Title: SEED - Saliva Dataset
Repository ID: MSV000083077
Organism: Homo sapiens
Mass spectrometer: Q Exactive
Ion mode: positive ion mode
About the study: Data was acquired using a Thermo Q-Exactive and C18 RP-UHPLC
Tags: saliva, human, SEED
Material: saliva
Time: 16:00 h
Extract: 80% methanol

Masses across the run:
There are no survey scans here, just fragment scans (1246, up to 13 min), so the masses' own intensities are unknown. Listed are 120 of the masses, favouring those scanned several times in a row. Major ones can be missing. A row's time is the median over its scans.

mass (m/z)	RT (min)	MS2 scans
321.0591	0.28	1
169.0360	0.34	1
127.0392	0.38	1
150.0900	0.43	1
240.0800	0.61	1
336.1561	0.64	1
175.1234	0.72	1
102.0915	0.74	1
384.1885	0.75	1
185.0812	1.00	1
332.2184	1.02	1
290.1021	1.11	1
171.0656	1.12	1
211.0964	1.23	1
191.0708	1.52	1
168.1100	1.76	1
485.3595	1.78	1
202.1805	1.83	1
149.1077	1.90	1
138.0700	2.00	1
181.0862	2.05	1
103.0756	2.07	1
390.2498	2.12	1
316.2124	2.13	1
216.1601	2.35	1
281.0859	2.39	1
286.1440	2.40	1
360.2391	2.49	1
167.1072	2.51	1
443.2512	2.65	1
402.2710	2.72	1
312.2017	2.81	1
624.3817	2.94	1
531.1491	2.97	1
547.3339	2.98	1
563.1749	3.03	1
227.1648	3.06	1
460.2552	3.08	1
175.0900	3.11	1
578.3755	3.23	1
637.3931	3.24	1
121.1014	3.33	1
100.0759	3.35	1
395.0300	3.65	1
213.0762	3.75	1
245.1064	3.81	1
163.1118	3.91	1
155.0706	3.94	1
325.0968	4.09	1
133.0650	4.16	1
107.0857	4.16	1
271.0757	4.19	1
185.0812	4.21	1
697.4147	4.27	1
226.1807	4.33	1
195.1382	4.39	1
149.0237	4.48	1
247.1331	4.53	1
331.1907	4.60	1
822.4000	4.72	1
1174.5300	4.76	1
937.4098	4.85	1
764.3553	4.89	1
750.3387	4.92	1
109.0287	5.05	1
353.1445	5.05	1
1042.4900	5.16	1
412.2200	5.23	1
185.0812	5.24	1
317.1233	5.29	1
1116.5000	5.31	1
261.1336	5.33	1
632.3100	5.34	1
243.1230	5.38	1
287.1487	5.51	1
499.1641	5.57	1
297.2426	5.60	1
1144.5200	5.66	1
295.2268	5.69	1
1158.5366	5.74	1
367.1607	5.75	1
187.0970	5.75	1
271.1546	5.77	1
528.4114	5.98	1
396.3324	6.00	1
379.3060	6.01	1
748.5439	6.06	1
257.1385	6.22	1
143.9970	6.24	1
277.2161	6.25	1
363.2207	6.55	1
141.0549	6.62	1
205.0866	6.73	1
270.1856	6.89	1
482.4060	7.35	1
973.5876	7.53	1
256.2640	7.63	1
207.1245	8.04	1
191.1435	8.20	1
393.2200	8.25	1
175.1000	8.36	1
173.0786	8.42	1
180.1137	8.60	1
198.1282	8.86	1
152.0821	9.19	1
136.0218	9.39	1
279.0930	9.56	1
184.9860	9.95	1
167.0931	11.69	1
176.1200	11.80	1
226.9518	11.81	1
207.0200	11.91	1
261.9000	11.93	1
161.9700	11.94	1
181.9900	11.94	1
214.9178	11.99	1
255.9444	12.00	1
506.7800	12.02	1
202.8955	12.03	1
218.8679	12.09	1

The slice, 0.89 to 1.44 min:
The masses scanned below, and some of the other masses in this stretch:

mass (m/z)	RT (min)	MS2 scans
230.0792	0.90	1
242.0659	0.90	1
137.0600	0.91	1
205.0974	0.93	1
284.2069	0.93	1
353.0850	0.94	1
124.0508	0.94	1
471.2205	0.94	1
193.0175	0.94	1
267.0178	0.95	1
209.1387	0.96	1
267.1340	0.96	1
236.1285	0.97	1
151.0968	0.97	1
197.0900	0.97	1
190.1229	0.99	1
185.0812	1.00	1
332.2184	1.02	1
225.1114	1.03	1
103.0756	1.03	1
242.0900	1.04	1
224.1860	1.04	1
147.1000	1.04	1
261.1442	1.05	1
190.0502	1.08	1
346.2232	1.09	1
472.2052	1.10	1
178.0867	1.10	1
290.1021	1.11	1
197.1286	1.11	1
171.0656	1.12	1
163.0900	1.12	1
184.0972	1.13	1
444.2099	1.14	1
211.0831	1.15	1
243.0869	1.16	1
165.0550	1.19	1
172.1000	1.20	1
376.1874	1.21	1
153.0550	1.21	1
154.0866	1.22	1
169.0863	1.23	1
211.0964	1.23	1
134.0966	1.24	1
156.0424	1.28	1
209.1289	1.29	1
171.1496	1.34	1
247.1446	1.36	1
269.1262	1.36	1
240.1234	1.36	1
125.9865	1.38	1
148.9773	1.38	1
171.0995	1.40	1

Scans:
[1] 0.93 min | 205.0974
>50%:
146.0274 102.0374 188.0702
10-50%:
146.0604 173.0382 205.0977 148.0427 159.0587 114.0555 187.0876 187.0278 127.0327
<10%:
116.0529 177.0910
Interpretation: Composition C11H13N2O2+; not identified further. A better scan would help confirm this.

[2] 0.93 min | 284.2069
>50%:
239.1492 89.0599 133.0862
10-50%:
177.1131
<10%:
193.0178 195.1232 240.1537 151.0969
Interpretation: Tentatively 3,6,9,12,15-Pentaoxaheptadecan-1-ol, CCOCCOCCOCCOCCOCCO (C12H26O6, [M+NH4]+). (p = 0.55). Class: Organooxygen compounds.
Structure candidates for C12H26O6 [M+NH4]+, most likely first: 3,6,9,12,15-Pentaoxaheptadecan-1-ol, CCOCCOCCOCCOCCOCCO, p=0.55 | something else, p=0.45
Peaks: 89.0599 C4H9O2+ | 133.0862 C6H13O3+ | 195.1232 C8H19O5+ (loss of C4H11NO) | 239.1492 C10H23O6+ (loss of C2H7N)

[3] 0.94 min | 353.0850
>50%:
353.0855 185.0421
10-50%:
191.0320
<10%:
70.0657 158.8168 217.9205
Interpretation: C14H18NaO9+; most likely C14H18O9 as [M+Na]+. No structure assigned. (p = 0.99). Class: Organooxygen compounds.
Structure candidates for C14H18O9 [M+Na]+, most likely first: Myrciaphenone A, CC(=O)c1c(O)cc(O)cc1OC1OC(CO)C(O)C(O)C1O, p=0.12 | Phloracetophenone 4'-O-glucoside, CC(=O)c1c(O)cc(OC2OC(CO)C(O)C(O)C2O)cc1O, p=0.05 | something else, p=0.83
Peaks: 185.0421 C6H10NaO5+ | 191.0320 C8H8NaO4+ | 353.0855 precursor

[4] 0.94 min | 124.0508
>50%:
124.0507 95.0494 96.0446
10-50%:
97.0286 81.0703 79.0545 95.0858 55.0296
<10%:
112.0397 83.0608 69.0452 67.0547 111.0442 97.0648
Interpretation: Best ion formula, uncertain: C5H6N3O+.

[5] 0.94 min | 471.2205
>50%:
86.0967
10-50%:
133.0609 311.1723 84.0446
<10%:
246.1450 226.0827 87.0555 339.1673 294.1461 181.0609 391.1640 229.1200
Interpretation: C19H31N6O8+; most likely C19H30N6O8 as [M+H]+. No structure assigned. (p = 0.99). Class: Polypeptides.
Structure candidates for C19H30N6O8 [M+H]+, most likely first: CC(C)CC(NC(=O)C(CC(N)=O)NC(=O)C1CCC(=O)N1)C(=O)NC(CC(N)=O)C(=O)O (in silico), p=0.20 | something else, p=0.80
Peaks: 84.0446 C4H6NO+ | 86.0967 C5H12N+ | 87.0555 C3H7N2O+ | 133.0609 C4H9N2O3+ | 226.0827 C9H12N3O4+ | 246.1450 C10H20N3O4+ | 294.1461 C14H20N3O4+ | 339.1673 C15H23N4O5+

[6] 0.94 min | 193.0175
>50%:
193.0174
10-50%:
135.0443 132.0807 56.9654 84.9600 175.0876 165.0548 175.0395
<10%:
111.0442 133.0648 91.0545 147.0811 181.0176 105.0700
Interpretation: Fragments with one fitting formula: 111.0442 C6H7O2+.

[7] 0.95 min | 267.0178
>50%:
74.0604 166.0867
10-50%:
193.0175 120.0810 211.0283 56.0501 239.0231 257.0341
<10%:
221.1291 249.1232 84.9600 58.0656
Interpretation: Likely metal adduct ion. A better scan would help confirm this. (p = 0.87)

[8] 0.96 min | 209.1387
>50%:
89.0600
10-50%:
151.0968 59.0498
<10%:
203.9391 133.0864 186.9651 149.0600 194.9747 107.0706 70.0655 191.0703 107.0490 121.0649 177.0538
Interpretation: C9H21O5+; most likely C9H20O5 as [M+H]+. No structure assigned. (p = 0.95). Class: Organooxygen compounds.
Structure candidates for C9H20O5 [M+H]+, most likely first: 2-[2-[2-(2-hydroxyethoxy)ethoxy]ethoxy]propan-1-ol, CC(CO)OCCOCCOCCO (in silico), p=0.16 | COCCOCCOCCOCCO, p=0.06 | something else, p=0.78
Peaks: 59.0498 C3H7O+ | 89.0600 C4H9O2+ | 107.0706 C4H11O3+ | 133.0864 C6H13O3+ (loss of C3H8O2) | 151.0968 C6H15O4+ (loss of C3H6O)

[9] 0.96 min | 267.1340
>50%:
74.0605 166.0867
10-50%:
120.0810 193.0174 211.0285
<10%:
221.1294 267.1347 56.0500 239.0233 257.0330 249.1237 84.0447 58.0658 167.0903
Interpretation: [M+H]+ of H-Thr-Phe-OH (C13H18N2O4); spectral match. CC(O)C(N)C(=O)NC(Cc1ccccc1)C(=O)O Isomers are not excluded.
Peaks: 56.0500 C3H6N+ | 58.0658 C3H8N+ | 74.0605 C3H8NO+ | 84.0447 C4H6NO+ | 120.0810 C8H10N+ phenylalanine immonium | 166.0867 C9H12NO2+ (piece *NC(Cc1ccccc1)C(=O)O) | 221.1294 C12H17N2O2+ (loss of CH2O2) | 249.1237 C13H17N2O3+ (loss of H2O) | 267.1347 precursor

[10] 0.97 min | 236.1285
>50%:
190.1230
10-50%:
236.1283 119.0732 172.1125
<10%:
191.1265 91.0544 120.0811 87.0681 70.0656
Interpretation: C13H18NO3+; most likely C13H17NO3 as [M+H]+. No structure assigned. (p = 1.00). Class: Carboxylic acids and derivatives.
Structure candidates for C13H17NO3 [M+H]+, most likely first: CC(=O)C(C)NC(Cc1ccccc1)C(=O)O (in silico), p=0.19 | something else, p=0.81
Peaks: 91.0544 C7H7+ | 119.0732 C8H9N+• | 172.1125 C12H14N+ (loss of CH2O2 + H2O) | 190.1230 C12H16NO+ (loss of CH2O2) | 236.1283 precursor

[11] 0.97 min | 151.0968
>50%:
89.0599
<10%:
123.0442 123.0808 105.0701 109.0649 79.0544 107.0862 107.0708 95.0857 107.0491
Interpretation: Composition C6H15O4+; not identified further. (p = 1.00). Class: Organooxygen compounds. May be an in-source fragment.
Peaks: 89.0599 C4H9O2+ (loss of C2H6O2)

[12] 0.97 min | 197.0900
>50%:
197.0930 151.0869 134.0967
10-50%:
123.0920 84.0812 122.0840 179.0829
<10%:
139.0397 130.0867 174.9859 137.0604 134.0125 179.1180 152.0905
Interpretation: C9H13N2O3+; most likely C9H12N2O3 as [M+H]+. No structure assigned. (p = 0.76).
Peaks: 84.0812 C5H10N+ | 122.0840 C7H10N2+• | 123.0920 C7H11N2+ (loss of C2H2O3) | 130.0867 C6H12NO2+ (loss of C3HNO) | 137.0604 C8H9O2+ (loss of CH4N2O) | 139.0397 C7H7O3+ (loss of C2H6N2) | 151.0869 C8H11N2O+ (loss of CH2O2) | 179.0829 C9H11N2O2+ (loss of H2O) | 197.0930 precursor

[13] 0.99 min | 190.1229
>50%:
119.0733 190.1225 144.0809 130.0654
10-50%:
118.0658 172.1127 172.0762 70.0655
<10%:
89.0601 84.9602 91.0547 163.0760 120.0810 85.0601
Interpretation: Composition C12H16NO+; not identified further. May be an in-source fragment. (p = 0.97).
Peaks: 70.0655 C4H8N+ | 91.0547 C7H7+ (loss of C5H9NO) | 118.0658 C8H8N+ (loss of C4H8O) | 119.0733 C8H9N+• | 120.0810 C8H10N+ (loss of C4H6O) | 130.0654 C9H8N+ (loss of C3H8O) | 144.0809 C10H10N+ (loss of C2H6O) | 172.1127 C12H14N+ (loss of H2O) | 190.1225 precursor

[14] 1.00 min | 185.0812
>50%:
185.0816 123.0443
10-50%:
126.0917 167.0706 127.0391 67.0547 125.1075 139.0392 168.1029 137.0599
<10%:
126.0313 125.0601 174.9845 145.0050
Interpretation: Composition C9H13O4+; not identified further. (p = 0.95).
Structure candidates for C9H12O4 [M+H]+, most likely first: 5-(2-hydroxyethyl)-2-methoxycyclohexa-1,3,4-triene-1,3-diol, COC1=C(O)CC(CCO)=C=C1O, p=0.11 | 3-(4-hydroxyphenoxy)propane-1,2-diol, OCC(O)COc1ccc(O)cc1, p=0.06 | 3-hydroxy-5-(4-methyl-1,3-dioxetan-2-yl)cyclohex-2-en-1-one, CC1OC(C2CC(=O)C=C(O)C2)O1, p=0.04 | something else, p=0.79
Peaks: 67.0547 C5H7+ | 123.0443 C7H7O2+ (loss of C2H6O2) | 125.0601 C7H9O2+ (loss of C2H4O2) | 127.0391 C6H7O3+ (loss of C3H6O) | 137.0599 C8H9O2+ (loss of CH4O2) | 139.0392 C7H7O3+ (loss of C2H6O) | 167.0706 C9H11O3+ (loss of H2O) | 185.0816 precursor

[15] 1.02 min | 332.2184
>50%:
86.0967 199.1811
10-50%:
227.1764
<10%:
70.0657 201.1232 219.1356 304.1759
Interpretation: C15H30N3O5+; most likely C15H29N3O5 as [M+H]+. No structure assigned. (p = 0.96).
Structure candidates for C15H29N3O5 [M+H]+, most likely first: Ile-Ile-Ser, CCC(C)C(N)C(=O)NC(C(=O)NC(CO)C(=O)O)C(C)CC, p=0.09 | Ile-Leu-Ser, CCC(C)C(N)C(=O)NC(CC(C)C)C(=O)NC(CO)C(=O)O, p=0.08 | Leu-Ile-Ser, CCC(C)C(NC(=O)C(N)CC(C)C)C(=O)NC(CO)C(=O)O, p=0.07 | Leu-Leu-Ser, CC(C)CC(N)C(=O)NC(CC(C)C)C(=O)NC(CO)C(=O)O, p=0.05 | something else, p=0.71
Peaks: 86.0967 C5H12N+ | 199.1811 C11H23N2O+ | 227.1764 C12H23N2O2+

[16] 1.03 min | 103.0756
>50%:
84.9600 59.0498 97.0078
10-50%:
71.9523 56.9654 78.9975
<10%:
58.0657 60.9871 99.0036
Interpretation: Composition C5H11O2+; not identified further. Much of the strong signal is not assigned to this ion.

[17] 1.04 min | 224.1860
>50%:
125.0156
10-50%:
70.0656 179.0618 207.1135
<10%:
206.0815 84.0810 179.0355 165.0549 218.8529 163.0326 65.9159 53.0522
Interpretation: Best ion formula, uncertain: C10H26NO4+. A better scan would help confirm this. Much of the strong signal is not assigned to this ion.

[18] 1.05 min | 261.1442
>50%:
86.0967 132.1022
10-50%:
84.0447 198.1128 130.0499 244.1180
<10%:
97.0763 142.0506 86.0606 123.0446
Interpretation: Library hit: gamma-Glutamylleucine; C11H20N2O5; [M+H]+; CC(C)CC(NC(=O)CCC(N)C(=O)O)C(=O)O. Isomers are not excluded.
Peaks: 84.0447 C4H6NO+ | 86.0606 C4H8NO+ | 86.0967 C5H12N+ | 130.0499 C5H8NO3+ | 132.1022 C6H14NO2+ | 142.0506 C6H8NO3+ | 198.1128 C10H16NO3+ (loss of CH5NO2) | 244.1180 C11H18NO5+ (loss of NH3)

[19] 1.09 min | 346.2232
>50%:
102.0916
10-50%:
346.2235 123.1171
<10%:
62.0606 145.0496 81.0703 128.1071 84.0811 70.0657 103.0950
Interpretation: Composition C17H32NO6+; not identified further. (p = 0.99).
Peaks: 62.0606 C2H8NO+ | 81.0703 C6H9+ | 102.0916 C5H12NO+ | 123.1171 C9H15+ | 128.1071 C7H14NO+ | 145.0496 C6H9O4+ | 346.2235 precursor

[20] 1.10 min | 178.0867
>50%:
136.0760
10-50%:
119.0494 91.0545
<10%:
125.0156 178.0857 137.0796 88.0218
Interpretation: Composition C10H12NO2+; not identified further. (p = 1.00).
Peaks: 91.0545 C7H7+ (loss of C3H5NO2) | 119.0494 C8H7O+ (loss of C2H5NO) | 136.0760 C8H10NO+ (loss of C2H2O) | 178.0857 precursor

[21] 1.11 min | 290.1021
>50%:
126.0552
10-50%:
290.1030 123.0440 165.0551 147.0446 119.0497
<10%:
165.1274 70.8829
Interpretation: C15H16NO5+; most likely C15H15NO5 as [M+H]+. No structure assigned. (p = 0.88).
Peaks: 119.0497 C8H7O+ | 123.0440 C7H7O2+ | 126.0552 C6H8NO2+ | 147.0446 C9H7O2+ | 165.0551 C9H9O3+ | 290.1030 precursor

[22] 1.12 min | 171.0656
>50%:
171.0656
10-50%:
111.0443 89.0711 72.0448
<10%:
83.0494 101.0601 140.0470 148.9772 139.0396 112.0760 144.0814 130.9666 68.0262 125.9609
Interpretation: C8H11O4+; most likely C8H10O4 as [M+H]+. No structure assigned. (p = 0.90).
Structure candidates for C8H10O4 [M+H]+, most likely first: COc1cc(O)cc(OC)c1O, p=0.06 | 2,5-dimethoxybenzene-1,3-diol, COc1cc(O)c(OC)c(O)c1, p=0.04 | 3,5-dimethoxybenzene-1,2-diol, COc1cc(O)c(O)c(OC)c1, p=0.04 | something else, p=0.86
Peaks: 83.0494 C5H7O+ (loss of C3H4O3) | 101.0601 C5H9O2+ (loss of C3H2O2) | 111.0443 C6H7O2+ (loss of C2H4O2) | 139.0396 C7H7O3+ (loss of CH4O) | 140.0470 C7H8O3+• | 171.0656 precursor

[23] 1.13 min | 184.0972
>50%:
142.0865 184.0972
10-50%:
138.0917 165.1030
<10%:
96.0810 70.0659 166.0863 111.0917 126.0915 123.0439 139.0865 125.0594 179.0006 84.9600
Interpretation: C9H14NO3+; most likely C9H13NO3 as [M+H]+. No structure assigned. (p = 0.92).
Peaks: 70.0659 C4H8N+ | 96.0810 C6H10N+ (loss of C3H4O3) | 123.0439 C7H7O2+ (loss of C2H7NO) | 125.0594 C7H9O2+ (loss of C2H5NO) | 126.0915 C7H12NO+ (loss of C2H2O2) | 138.0917 C8H12NO+ (loss of CH2O2) | 142.0865 C7H12NO2+ (loss of C2H2O) | 166.0863 C9H12NO2+ (loss of H2O) | 184.0972 precursor

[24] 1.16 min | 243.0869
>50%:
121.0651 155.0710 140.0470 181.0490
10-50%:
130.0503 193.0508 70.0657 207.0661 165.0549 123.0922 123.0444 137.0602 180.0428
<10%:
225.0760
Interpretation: Ion C11H15O6+; neutral C11H14O6, RDBE 5; structure open.
Peaks: 121.0651 C8H9O+ | 123.0444 C7H7O2+ | 137.0602 C8H9O2+ | 140.0470 C7H8O3+• | 155.0710 C8H11O3+ (loss of C3H4O3) | 165.0549 C9H9O3+ (loss of C2H6O3) | 180.0428 C9H8O4+• | 193.0508 C10H9O4+ | 207.0661 C11H11O4+ (loss of 2 H2O) | 225.0760 C11H13O5+ (loss of H2O)

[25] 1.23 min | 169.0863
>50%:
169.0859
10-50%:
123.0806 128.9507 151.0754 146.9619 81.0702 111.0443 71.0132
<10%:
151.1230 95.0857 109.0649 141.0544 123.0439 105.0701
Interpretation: Composition C9H13O3+; not identified further. (p = 0.99).
Peaks: 71.0132 C3H3O2+ (loss of C6H10O) | 81.0702 C6H9+ (loss of C3H4O3) | 95.0857 C7H11+ (loss of C2H2O3) | 105.0701 C8H9+ (loss of CH2O2 + H2O) | 109.0649 C7H9O+ (loss of C2H4O2) | 111.0443 C6H7O2+ (loss of C3H6O) | 123.0439 C7H7O2+ (loss of C2H6O) | 123.0806 C8H11O+ (loss of CH2O2) | 141.0544 C7H9O3+ (loss of C2H4) | 151.0754 C9H11O2+ (loss of H2O) | 169.0859 precursor

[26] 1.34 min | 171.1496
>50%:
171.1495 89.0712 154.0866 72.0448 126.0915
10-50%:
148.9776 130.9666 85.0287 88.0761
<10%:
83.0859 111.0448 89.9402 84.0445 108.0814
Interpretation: C9H19N2O+; most likely C9H18N2O as [M+H]+. No structure assigned. (p = 0.98).
Peaks: 72.0448 C3H6NO+ (loss of C6H13N) | 83.0859 C6H11+ (loss of C3H8N2O) | 84.0445 C4H6NO+ (loss of C5H13N) | 88.0761 C4H10NO+ (loss of C5H9N) | 89.0712 C3H9N2O+ (loss of C6H10) | 108.0814 C7H10N+ | 126.0915 C7H12NO+ (loss of C2H7N) | 171.1495 precursor

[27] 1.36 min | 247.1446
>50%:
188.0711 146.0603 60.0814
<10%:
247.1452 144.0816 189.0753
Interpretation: Putatively Hypaphorine (C14H18N2O2, [M+H]+): C[N+](C)(C)C(Cc1c[nH]c2ccccc12)C(=O)[O-] Stereochemistry is not determined.
Peaks: 60.0814 C3H10N+ protonated trimethylamine | 144.0816 C10H10N+ | 146.0603 C9H8NO+ | 188.0711 C11H10NO2+ (loss of C3H9N) | 247.1452 precursor

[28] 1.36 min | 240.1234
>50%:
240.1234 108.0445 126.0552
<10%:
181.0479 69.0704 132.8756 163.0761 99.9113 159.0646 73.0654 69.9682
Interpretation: Composition C12H18NO4+; not identified further. (p = 1.00).
Peaks: 69.0704 C5H9+ | 73.0654 C4H9O+ | 108.0445 C6H6NO+ | 126.0552 C6H8NO2+ | 159.0646 C7H11O4+ (loss of C5H7N) | 163.0761 C10H11O2+ (loss of C2H7NO2) | 240.1234 precursor

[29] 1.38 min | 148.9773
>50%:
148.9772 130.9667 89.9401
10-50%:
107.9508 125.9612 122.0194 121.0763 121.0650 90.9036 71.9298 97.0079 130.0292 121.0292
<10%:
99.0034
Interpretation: Likely inorganic or metal-containing ion. (p = 0.80)

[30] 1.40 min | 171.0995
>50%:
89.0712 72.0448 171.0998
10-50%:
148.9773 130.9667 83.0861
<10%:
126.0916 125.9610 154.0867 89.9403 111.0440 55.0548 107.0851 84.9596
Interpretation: Composition C7H16NaO3+; not identified further. Another ion of the same compound would help confirm this. Much of the strong signal is not assigned to this ion.

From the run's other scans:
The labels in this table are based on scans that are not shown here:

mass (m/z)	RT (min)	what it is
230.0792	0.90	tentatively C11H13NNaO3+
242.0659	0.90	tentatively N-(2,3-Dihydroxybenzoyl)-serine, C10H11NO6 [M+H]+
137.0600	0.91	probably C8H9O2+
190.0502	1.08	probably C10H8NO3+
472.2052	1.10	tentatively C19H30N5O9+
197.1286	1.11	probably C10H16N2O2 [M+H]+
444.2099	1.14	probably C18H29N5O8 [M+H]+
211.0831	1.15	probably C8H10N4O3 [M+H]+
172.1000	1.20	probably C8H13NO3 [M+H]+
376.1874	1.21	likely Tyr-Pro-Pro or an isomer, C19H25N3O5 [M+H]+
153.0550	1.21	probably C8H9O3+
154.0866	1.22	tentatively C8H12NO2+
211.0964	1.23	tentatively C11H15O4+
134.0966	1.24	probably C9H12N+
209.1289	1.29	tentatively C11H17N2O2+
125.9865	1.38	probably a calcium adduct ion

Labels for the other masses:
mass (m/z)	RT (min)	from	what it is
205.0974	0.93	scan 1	probably C11H13N2O2+
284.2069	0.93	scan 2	tentatively 3,6,9,12,15-Pentaoxaheptadecan-1-ol, C12H26O6 [M+NH4]+, usually a lab contaminant
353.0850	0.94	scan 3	probably C14H18O9 [M+Na]+
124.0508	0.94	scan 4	tentatively C5H6N3O+
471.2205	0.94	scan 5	probably C19H30N6O8 [M+H]+
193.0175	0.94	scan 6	no label
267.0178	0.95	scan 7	probably a metal adduct ion
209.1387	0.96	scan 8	probably C9H20O5 [M+H]+
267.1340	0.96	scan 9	putatively H-Thr-Phe-OH, C13H18N2O4 [M+H]+
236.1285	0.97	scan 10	probably C13H17NO3 [M+H]+
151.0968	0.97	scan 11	C6H15O4+
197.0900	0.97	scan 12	probably C9H12N2O3 [M+H]+
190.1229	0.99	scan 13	C12H16NO+
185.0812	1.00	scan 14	C9H13O4+
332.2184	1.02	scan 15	probably C15H29N3O5 [M+H]+
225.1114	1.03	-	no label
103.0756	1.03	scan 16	probably C5H11O2+ (the spectrum may be mixed)
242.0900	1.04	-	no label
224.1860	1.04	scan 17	tentatively C10H26NO4+ (the spectrum may be mixed)
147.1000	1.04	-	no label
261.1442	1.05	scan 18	putatively gamma-Glutamylleucine or an isomer, C11H20N2O5 [M+H]+
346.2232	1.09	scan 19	C17H32NO6+
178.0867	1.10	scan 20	C10H12NO2+
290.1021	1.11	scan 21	probably C15H15NO5 [M+H]+
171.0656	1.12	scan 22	probably C8H10O4 [M+H]+
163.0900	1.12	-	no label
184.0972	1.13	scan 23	probably C9H13NO3 [M+H]+
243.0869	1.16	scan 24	C11H15O6+
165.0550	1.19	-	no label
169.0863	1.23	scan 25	C9H13O3+
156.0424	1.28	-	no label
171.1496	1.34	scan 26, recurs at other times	probably C9H18N2O [M+H]+ (perhaps background, or a peak's tail)
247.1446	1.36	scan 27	putatively Hypaphorine, C14H18N2O2 [M+H]+
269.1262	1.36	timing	probably [M+Na]+ of the molecule that gives 247.1446 (putatively Hypaphorine)
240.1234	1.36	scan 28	C12H18NO4+
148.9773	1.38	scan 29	probably an inorganic or metal-containing ion
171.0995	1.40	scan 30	probably C7H16NaO3+ (the spectrum may be mixed)

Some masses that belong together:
- At 1.36 min, 2 masses probably come from one molecule, putatively Hypaphorine (C14H18N2O2): 247.1446 [M+H]+ and 269.1262 [M+Na]+.